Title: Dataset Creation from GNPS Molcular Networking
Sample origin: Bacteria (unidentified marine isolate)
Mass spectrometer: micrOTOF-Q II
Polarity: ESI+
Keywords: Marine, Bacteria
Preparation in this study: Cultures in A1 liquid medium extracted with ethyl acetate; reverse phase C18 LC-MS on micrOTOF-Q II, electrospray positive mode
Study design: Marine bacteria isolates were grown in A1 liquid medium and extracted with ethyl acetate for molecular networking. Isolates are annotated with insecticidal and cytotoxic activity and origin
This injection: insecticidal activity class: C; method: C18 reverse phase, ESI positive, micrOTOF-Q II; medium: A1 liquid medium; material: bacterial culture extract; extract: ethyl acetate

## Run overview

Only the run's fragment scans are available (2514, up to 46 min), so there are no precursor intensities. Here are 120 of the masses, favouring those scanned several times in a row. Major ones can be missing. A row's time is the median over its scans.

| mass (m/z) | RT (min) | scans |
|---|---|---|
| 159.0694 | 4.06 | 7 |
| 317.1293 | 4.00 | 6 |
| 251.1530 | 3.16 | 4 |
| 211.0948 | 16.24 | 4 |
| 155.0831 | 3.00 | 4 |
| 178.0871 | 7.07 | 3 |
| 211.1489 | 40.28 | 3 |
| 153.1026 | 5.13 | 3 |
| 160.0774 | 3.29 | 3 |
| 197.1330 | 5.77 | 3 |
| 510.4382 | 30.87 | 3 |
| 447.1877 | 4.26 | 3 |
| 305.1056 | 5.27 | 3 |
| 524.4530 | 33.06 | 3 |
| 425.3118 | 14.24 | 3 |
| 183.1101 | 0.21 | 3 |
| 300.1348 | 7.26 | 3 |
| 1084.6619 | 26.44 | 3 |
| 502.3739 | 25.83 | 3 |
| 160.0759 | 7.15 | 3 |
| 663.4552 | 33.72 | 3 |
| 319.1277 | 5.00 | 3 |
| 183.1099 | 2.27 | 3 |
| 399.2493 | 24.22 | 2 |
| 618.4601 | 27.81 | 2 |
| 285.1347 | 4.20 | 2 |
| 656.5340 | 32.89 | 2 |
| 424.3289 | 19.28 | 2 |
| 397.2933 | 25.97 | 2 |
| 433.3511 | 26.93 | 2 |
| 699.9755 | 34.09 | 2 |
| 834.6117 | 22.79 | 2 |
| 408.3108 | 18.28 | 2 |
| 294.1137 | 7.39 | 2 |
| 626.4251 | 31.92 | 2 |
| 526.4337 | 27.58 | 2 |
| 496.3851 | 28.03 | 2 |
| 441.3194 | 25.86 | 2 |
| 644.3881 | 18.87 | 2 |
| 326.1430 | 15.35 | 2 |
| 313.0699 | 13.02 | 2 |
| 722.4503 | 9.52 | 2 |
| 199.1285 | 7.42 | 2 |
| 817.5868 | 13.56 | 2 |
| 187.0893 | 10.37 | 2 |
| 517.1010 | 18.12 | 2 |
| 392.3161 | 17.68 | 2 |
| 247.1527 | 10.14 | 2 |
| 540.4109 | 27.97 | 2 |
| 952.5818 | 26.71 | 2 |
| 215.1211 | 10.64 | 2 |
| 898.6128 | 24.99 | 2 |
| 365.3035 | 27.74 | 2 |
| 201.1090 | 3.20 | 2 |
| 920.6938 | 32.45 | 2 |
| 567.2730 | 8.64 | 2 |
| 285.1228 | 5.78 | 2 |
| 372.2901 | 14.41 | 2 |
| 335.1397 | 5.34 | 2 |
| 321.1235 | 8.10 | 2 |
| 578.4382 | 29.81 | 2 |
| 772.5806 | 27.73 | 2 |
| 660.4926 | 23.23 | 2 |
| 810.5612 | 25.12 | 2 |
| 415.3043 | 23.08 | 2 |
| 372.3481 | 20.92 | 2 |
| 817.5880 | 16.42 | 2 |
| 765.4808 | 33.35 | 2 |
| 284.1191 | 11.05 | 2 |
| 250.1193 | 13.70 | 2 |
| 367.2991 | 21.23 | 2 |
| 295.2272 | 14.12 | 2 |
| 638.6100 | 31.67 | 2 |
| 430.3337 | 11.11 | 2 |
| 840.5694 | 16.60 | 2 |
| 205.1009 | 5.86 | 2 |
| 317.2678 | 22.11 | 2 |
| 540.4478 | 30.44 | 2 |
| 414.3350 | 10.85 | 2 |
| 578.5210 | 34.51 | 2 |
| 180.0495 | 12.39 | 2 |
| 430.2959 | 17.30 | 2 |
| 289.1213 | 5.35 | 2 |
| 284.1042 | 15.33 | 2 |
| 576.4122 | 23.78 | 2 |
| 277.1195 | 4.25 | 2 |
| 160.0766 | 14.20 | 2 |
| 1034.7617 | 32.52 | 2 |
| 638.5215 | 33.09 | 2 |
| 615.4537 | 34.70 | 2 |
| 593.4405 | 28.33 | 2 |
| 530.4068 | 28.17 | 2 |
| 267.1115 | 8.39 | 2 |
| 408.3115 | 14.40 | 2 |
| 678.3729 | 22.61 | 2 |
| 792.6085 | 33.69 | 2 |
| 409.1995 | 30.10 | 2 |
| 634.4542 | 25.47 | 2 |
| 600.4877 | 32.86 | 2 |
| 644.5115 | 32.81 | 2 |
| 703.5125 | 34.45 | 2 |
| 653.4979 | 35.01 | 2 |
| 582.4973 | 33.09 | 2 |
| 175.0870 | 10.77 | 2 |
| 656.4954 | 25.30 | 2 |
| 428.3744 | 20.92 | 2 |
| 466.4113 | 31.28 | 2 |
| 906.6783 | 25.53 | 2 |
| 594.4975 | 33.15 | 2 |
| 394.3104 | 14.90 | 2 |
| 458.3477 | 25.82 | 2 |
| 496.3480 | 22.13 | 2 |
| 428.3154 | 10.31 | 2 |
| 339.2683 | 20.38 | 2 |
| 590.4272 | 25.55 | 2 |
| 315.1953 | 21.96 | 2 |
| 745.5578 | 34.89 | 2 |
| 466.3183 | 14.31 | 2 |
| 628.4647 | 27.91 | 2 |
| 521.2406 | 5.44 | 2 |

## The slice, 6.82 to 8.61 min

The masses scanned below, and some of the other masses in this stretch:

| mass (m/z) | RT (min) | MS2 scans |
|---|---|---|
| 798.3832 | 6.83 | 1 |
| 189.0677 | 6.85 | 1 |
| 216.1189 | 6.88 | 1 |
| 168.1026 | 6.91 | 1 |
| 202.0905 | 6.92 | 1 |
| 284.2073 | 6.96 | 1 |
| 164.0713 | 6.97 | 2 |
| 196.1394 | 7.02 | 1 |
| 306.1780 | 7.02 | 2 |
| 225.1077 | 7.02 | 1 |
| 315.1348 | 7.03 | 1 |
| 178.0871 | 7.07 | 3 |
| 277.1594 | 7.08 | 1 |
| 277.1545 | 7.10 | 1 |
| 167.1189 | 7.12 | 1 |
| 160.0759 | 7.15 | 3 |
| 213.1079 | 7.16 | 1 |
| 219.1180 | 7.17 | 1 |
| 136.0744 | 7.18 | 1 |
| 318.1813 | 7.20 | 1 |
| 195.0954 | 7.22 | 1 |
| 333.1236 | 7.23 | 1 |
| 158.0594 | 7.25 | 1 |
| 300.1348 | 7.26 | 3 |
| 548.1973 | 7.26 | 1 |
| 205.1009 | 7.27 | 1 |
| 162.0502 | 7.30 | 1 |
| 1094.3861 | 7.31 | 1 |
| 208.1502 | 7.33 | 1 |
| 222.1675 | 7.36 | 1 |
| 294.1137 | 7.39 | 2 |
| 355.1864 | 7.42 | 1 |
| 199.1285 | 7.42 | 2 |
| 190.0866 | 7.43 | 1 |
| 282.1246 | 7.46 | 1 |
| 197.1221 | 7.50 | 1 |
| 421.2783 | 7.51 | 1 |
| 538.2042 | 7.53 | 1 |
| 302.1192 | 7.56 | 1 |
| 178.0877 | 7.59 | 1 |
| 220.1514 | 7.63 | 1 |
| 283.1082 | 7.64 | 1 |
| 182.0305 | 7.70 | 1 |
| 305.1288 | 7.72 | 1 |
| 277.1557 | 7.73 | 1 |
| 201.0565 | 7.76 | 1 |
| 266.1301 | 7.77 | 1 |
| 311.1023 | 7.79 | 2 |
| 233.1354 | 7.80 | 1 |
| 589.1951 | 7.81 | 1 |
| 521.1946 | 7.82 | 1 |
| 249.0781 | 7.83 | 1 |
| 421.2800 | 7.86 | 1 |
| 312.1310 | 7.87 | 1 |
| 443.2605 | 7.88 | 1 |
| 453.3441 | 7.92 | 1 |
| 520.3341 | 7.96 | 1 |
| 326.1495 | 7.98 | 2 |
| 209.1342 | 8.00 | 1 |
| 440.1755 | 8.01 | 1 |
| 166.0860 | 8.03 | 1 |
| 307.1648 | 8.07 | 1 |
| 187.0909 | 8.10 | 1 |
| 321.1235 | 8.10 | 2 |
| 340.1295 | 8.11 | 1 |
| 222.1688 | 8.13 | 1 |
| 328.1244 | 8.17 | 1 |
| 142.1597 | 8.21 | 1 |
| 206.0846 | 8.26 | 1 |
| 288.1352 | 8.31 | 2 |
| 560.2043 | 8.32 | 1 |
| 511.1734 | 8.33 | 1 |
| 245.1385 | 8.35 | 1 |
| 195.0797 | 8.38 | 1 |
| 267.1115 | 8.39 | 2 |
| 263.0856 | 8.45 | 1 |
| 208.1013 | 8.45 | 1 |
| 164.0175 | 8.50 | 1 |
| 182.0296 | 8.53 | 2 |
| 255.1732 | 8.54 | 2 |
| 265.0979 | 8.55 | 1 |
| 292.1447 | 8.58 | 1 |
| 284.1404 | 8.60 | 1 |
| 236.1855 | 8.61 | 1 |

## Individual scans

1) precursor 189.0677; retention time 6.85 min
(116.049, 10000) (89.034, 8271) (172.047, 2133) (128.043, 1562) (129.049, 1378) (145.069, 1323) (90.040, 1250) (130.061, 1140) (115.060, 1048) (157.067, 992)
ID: Tentative composition C10H9N2O2+.
Fragment ions: 89.034: C2H5N2O2+; 116.049: C8H6N+

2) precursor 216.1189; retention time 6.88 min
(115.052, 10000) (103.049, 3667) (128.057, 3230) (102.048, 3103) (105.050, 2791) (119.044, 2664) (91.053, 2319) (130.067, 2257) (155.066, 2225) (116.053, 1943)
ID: Formula: undetermined. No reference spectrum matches.

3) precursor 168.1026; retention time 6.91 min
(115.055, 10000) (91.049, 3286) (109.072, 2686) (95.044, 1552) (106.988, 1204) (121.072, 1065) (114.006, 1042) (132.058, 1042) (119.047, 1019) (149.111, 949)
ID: Ion formula C9H14NO2+; adduct and structure open. Much of the strong signal is not assigned to this ion.

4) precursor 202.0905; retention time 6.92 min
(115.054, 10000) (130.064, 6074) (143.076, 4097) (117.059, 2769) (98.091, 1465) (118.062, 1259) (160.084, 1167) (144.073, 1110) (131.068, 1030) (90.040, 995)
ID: C9H16NO2S+; most likely C9H15NO2S as [M+H]+. No structure assigned.
Fragment ions: 115.054: C9H7+; 130.064: C9H8N+

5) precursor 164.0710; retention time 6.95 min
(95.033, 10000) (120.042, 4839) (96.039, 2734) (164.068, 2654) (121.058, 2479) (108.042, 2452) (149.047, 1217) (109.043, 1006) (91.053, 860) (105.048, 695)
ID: C9H10NO2+; most likely C9H9NO2 as [M+H]+. No structure assigned. Much of the strong signal is not assigned to this ion.

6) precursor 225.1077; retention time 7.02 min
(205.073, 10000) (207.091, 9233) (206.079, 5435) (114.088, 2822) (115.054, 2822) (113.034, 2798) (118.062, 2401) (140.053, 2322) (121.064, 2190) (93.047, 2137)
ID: Formula: undetermined. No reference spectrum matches.

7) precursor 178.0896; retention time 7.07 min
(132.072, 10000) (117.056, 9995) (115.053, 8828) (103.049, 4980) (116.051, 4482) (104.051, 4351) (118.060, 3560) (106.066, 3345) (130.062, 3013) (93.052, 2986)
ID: Formula: undetermined. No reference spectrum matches.

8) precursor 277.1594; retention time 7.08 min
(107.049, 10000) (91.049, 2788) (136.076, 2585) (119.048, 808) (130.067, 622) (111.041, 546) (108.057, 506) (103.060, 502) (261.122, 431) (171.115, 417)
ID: Ranked ion formulas (unconfirmed): C12H25N2O3S+ 0.45. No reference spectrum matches.

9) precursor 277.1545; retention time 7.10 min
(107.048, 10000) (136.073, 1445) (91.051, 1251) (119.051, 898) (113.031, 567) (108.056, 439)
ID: Likely Cyclo(Tyr-Leu), CC(C)CC1NC(=O)C(Cc2ccc(O)cc2)NC1=O or a close isomer (C15H20N2O3, [M+H]+). Class: Carboxylic acids and derivatives. A better scan would help confirm this.
Fragment ions: 107.048: C7H7O+

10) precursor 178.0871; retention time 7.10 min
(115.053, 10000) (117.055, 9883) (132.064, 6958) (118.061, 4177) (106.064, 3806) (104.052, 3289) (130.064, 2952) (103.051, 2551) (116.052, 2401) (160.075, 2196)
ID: C10H12NO2+; most likely C10H11NO2 as [M+H]+. No structure assigned. Much of the strong signal is not assigned to this ion.

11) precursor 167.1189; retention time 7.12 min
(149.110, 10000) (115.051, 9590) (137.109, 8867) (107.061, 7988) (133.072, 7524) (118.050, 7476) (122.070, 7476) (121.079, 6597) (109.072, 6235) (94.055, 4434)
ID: C9H15N2O+; most likely C9H14N2O as [M+H]+. No structure assigned. Much of the strong signal is not assigned to this ion.

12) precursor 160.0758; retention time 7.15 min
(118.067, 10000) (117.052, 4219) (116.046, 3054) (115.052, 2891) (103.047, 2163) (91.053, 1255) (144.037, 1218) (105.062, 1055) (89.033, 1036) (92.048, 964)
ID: Ion formula C10H10NO+; adduct and structure open. Much of the strong signal is not assigned to this ion.

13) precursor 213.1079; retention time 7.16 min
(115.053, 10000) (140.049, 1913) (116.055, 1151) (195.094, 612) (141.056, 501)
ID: Ranked ion formulas (unconfirmed): C10H17N2OS+ 0.51. The first would be C10H16N2OS as [M+H]+. If C10H17N2OS+: peaks explained: 195.094 C10H15N2S+, 115.053 C9H7+. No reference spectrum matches.

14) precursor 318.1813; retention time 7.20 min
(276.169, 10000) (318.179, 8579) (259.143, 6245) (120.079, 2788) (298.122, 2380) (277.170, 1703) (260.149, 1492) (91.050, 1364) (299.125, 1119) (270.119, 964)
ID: C17H24N3O3+; most likely C17H23N3O3 as [M+H]+. No structure assigned.
Fragment ions: 91.050: C2H7N2O2+; 259.143: C15H19N2O2+; 276.169: C15H22N3O2+; 318.179: C17H24N3O3+ (precursor)
Chance of each structure for C17H23N3O3 [M+H]+: CC(=O)NCCCCC1NC(=O)C(Cc2ccccc2)NC1=O (in silico), p=0.17; none of these, p=0.83

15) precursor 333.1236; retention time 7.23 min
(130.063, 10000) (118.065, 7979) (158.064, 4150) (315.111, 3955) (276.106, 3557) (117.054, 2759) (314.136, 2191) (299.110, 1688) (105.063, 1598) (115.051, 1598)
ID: Neutral losses: H2O to 315.111. Fragments with one fitting formula: 118.065 C8H8N+, 117.054 C5H9O3+. Formula: undetermined. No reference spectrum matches.

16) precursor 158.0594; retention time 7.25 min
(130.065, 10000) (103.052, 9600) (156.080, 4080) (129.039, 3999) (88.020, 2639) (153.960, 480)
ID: Tentative composition C10H8NO+. A better scan would help confirm this. Much of the strong signal is not assigned to this ion.

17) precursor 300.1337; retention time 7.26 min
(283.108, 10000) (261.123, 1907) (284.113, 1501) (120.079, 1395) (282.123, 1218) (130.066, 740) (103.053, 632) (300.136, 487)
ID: Tentative composition C16H18N3O3+. A better scan would help confirm this.
Fragment ions: 103.053: C8H7+; 120.079: C8H10N+; 261.123: C14H17N2O3+; 282.123: C16H16N3O2+; 283.108: C16H15N2O3+; 300.136: C16H18N3O3+ (precursor)
Chance of each structure for C16H17N3O3 [M+H]+: O=C1C2CC3(O)c4ccccc4NC3N2C(=O)C2CCCN12, p=0.30; none of these, p=0.70

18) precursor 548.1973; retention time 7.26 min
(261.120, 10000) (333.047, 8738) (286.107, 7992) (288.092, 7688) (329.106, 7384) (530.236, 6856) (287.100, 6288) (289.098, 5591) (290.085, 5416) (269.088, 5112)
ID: Ranked ion formulas (unconfirmed): C27H34NO9S+ 0.12. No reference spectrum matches.

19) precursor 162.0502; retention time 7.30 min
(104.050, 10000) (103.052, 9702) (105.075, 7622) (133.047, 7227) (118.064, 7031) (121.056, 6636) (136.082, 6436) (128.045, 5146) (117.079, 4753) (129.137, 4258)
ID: Formula: undetermined. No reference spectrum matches.

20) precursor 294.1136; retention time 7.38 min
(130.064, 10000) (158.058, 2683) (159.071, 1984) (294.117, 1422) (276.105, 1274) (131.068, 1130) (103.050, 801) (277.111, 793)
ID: C18H16NO3+; most likely C18H15NO3 as [M+H]+. No structure assigned.
Fragment ions: 130.064: C9H8N+

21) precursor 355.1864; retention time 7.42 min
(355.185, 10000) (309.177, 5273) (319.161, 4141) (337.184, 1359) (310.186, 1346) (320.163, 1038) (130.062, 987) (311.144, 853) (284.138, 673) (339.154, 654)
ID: Neutral losses: 2 H2O to 319.161, CH2O2 to 309.177. Formula: undetermined. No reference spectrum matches.

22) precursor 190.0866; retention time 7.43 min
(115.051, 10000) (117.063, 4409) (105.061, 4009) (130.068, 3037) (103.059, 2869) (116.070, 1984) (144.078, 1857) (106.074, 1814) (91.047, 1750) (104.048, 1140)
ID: Tentative composition C11H12NO2+. Much of the strong signal is not assigned to this ion.

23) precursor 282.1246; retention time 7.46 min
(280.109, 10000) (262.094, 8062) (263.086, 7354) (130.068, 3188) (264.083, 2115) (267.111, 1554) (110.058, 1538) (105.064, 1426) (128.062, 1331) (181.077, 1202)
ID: C16H16N3O2+; most likely C16H15N3O2 as [M+H]+. No structure assigned.

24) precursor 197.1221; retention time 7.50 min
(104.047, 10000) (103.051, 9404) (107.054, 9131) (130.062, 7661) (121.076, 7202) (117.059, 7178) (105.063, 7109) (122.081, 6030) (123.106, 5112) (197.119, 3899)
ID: Fragments with one fitting formula: 122.081 C4H12NO3+. Formula: undetermined. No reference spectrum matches.

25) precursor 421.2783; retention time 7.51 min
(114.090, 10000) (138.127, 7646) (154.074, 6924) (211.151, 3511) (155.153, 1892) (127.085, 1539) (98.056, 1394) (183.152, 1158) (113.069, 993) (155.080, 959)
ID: Tentative composition C22H37N4O4+.
Fragment ions: 113.069: C5H9N2O+; 114.090: C6H12NO+; 127.085: C6H11N2O+; 138.127: C9H16N+; 155.153: C9H19N2+

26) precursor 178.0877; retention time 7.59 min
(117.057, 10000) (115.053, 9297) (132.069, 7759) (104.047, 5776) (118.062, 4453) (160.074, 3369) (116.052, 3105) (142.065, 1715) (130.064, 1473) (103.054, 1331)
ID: C10H12NO2+; most likely C10H11NO2 as [M+H]+. No structure assigned.
Fragment ions: 103.054: C8H7+; 115.053: C9H7+; 130.064: C9H8N+; 142.065: C10H8N+; 160.074: C10H10NO+

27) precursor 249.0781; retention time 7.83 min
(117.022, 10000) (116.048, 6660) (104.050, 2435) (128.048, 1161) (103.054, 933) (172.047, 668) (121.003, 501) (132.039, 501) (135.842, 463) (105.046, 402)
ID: Fragments with one fitting formula: 104.050 C7H6N+, 103.054 C8H7+. Formula: undetermined. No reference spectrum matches.

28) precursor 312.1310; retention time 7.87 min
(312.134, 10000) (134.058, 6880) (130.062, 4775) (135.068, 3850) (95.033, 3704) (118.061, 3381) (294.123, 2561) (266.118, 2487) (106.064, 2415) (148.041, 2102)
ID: Fragments with one fitting formula: 106.064 C7H8N+. Formula: undetermined. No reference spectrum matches.

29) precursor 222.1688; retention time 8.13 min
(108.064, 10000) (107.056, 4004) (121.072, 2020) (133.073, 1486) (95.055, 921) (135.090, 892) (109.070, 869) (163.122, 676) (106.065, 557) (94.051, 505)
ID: Fragments with one fitting formula: 163.122 C10H15N2+, 108.064 C3H10NO3+. Formula: undetermined. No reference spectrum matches.

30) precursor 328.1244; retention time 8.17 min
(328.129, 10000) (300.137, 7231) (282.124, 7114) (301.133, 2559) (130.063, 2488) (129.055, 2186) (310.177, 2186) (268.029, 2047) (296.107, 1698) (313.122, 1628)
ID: Formula: undetermined. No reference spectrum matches.

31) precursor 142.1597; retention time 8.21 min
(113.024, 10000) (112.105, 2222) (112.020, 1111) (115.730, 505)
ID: Ion formula C9H20N+; adduct and structure open. Much of the strong signal is not assigned to this ion.

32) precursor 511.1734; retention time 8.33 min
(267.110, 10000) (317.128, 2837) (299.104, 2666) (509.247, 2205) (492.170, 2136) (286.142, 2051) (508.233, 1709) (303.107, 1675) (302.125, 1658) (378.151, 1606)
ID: Formula: undetermined. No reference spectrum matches.

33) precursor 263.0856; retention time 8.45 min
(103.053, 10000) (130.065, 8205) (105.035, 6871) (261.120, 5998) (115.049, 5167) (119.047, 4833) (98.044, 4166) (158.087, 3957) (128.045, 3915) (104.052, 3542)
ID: Fragments with one fitting formula: 130.065 C9H8N+. Formula: undetermined. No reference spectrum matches.

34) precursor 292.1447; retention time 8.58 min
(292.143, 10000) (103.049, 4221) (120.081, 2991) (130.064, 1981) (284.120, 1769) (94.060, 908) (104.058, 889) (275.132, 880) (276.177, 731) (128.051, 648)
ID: Fragments with one fitting formula: 120.081 C8H10N+. Formula: undetermined. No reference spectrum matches.

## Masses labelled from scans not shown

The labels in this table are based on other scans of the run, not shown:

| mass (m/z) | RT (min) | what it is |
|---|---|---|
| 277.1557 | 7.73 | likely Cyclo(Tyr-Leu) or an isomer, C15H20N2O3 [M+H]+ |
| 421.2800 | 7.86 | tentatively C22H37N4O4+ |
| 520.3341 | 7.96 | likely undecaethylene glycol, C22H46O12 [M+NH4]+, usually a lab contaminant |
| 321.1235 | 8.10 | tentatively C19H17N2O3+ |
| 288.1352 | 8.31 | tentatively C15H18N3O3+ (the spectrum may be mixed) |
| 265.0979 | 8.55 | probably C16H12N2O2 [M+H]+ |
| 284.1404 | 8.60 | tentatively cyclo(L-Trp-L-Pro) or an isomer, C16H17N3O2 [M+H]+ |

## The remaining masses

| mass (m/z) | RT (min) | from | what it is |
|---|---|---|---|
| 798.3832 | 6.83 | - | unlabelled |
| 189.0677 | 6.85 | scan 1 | tentatively C10H9N2O2+ |
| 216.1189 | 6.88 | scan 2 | unlabelled |
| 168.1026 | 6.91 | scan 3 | probably C9H14NO2+ (the spectrum may be mixed) |
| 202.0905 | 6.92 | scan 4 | probably C9H15NO2S [M+H]+ |
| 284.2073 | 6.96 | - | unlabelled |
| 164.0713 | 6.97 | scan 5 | probably C9H9NO2 [M+H]+ (the spectrum may be mixed) |
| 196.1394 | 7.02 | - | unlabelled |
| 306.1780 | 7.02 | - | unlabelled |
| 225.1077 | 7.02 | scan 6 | unlabelled |
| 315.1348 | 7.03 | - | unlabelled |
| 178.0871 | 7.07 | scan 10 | probably C10H11NO2 [M+H]+ (the spectrum may be mixed) |
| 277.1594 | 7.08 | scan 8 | unlabelled |
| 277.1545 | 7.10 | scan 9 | likely Cyclo(Tyr-Leu) or an isomer, C15H20N2O3 [M+H]+ |
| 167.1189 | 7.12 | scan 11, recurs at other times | probably C9H14N2O [M+H]+ (the spectrum may be mixed) (perhaps background, or a peak's tail) |
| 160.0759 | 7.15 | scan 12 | probably C10H10NO+ (the spectrum may be mixed) |
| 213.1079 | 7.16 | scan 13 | unlabelled |
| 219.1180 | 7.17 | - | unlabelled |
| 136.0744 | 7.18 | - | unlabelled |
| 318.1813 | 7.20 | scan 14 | probably C17H23N3O3 [M+H]+ |
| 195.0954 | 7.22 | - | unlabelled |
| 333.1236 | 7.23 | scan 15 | unlabelled |
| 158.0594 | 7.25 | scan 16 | tentatively C10H8NO+ (the spectrum may be mixed) |
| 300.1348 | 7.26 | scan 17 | tentatively C16H18N3O3+ |
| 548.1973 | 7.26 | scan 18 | unlabelled |
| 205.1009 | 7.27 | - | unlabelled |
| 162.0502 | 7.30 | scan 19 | unlabelled |
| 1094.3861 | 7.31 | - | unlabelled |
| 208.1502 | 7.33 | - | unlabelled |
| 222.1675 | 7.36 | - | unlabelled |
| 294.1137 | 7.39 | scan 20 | probably C18H15NO3 [M+H]+ |
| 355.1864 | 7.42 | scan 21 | unlabelled |
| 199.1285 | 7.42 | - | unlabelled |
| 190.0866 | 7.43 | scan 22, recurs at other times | tentatively C11H12NO2+ (the spectrum may be mixed) (perhaps background, or a peak's tail) |
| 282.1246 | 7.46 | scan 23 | probably C16H15N3O2 [M+H]+ |
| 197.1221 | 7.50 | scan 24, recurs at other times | unlabelled (perhaps background, or a peak's tail) |
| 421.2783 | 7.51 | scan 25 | tentatively C22H37N4O4+ |
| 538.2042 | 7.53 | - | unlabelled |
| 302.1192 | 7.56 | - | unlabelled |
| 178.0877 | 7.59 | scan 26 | probably C10H11NO2 [M+H]+ |
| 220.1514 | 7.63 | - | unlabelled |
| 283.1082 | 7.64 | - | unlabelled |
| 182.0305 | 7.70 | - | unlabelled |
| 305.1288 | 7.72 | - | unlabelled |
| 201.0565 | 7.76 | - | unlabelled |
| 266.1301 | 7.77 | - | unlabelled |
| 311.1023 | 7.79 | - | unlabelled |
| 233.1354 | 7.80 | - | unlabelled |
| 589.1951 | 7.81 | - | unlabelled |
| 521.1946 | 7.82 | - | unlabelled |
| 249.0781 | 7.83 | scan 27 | unlabelled |
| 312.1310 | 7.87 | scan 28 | unlabelled |
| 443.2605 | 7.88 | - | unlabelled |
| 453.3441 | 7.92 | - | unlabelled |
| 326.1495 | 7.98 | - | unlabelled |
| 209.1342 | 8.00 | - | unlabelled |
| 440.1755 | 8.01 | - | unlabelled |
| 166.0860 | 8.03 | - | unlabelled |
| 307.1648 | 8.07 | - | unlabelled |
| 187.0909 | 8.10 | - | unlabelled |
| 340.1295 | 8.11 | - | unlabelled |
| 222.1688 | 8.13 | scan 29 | unlabelled |
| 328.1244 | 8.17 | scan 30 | unlabelled |
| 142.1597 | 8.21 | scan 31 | probably C9H20N+ (the spectrum may be mixed) |
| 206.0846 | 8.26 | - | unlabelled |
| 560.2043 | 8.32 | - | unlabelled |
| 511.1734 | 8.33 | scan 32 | unlabelled |
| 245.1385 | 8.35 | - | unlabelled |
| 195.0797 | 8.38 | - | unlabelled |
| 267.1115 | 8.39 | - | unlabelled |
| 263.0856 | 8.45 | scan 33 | unlabelled |
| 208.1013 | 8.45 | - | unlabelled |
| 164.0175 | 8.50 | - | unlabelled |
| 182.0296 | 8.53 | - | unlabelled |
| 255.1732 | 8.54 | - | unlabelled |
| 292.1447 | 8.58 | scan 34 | unlabelled |
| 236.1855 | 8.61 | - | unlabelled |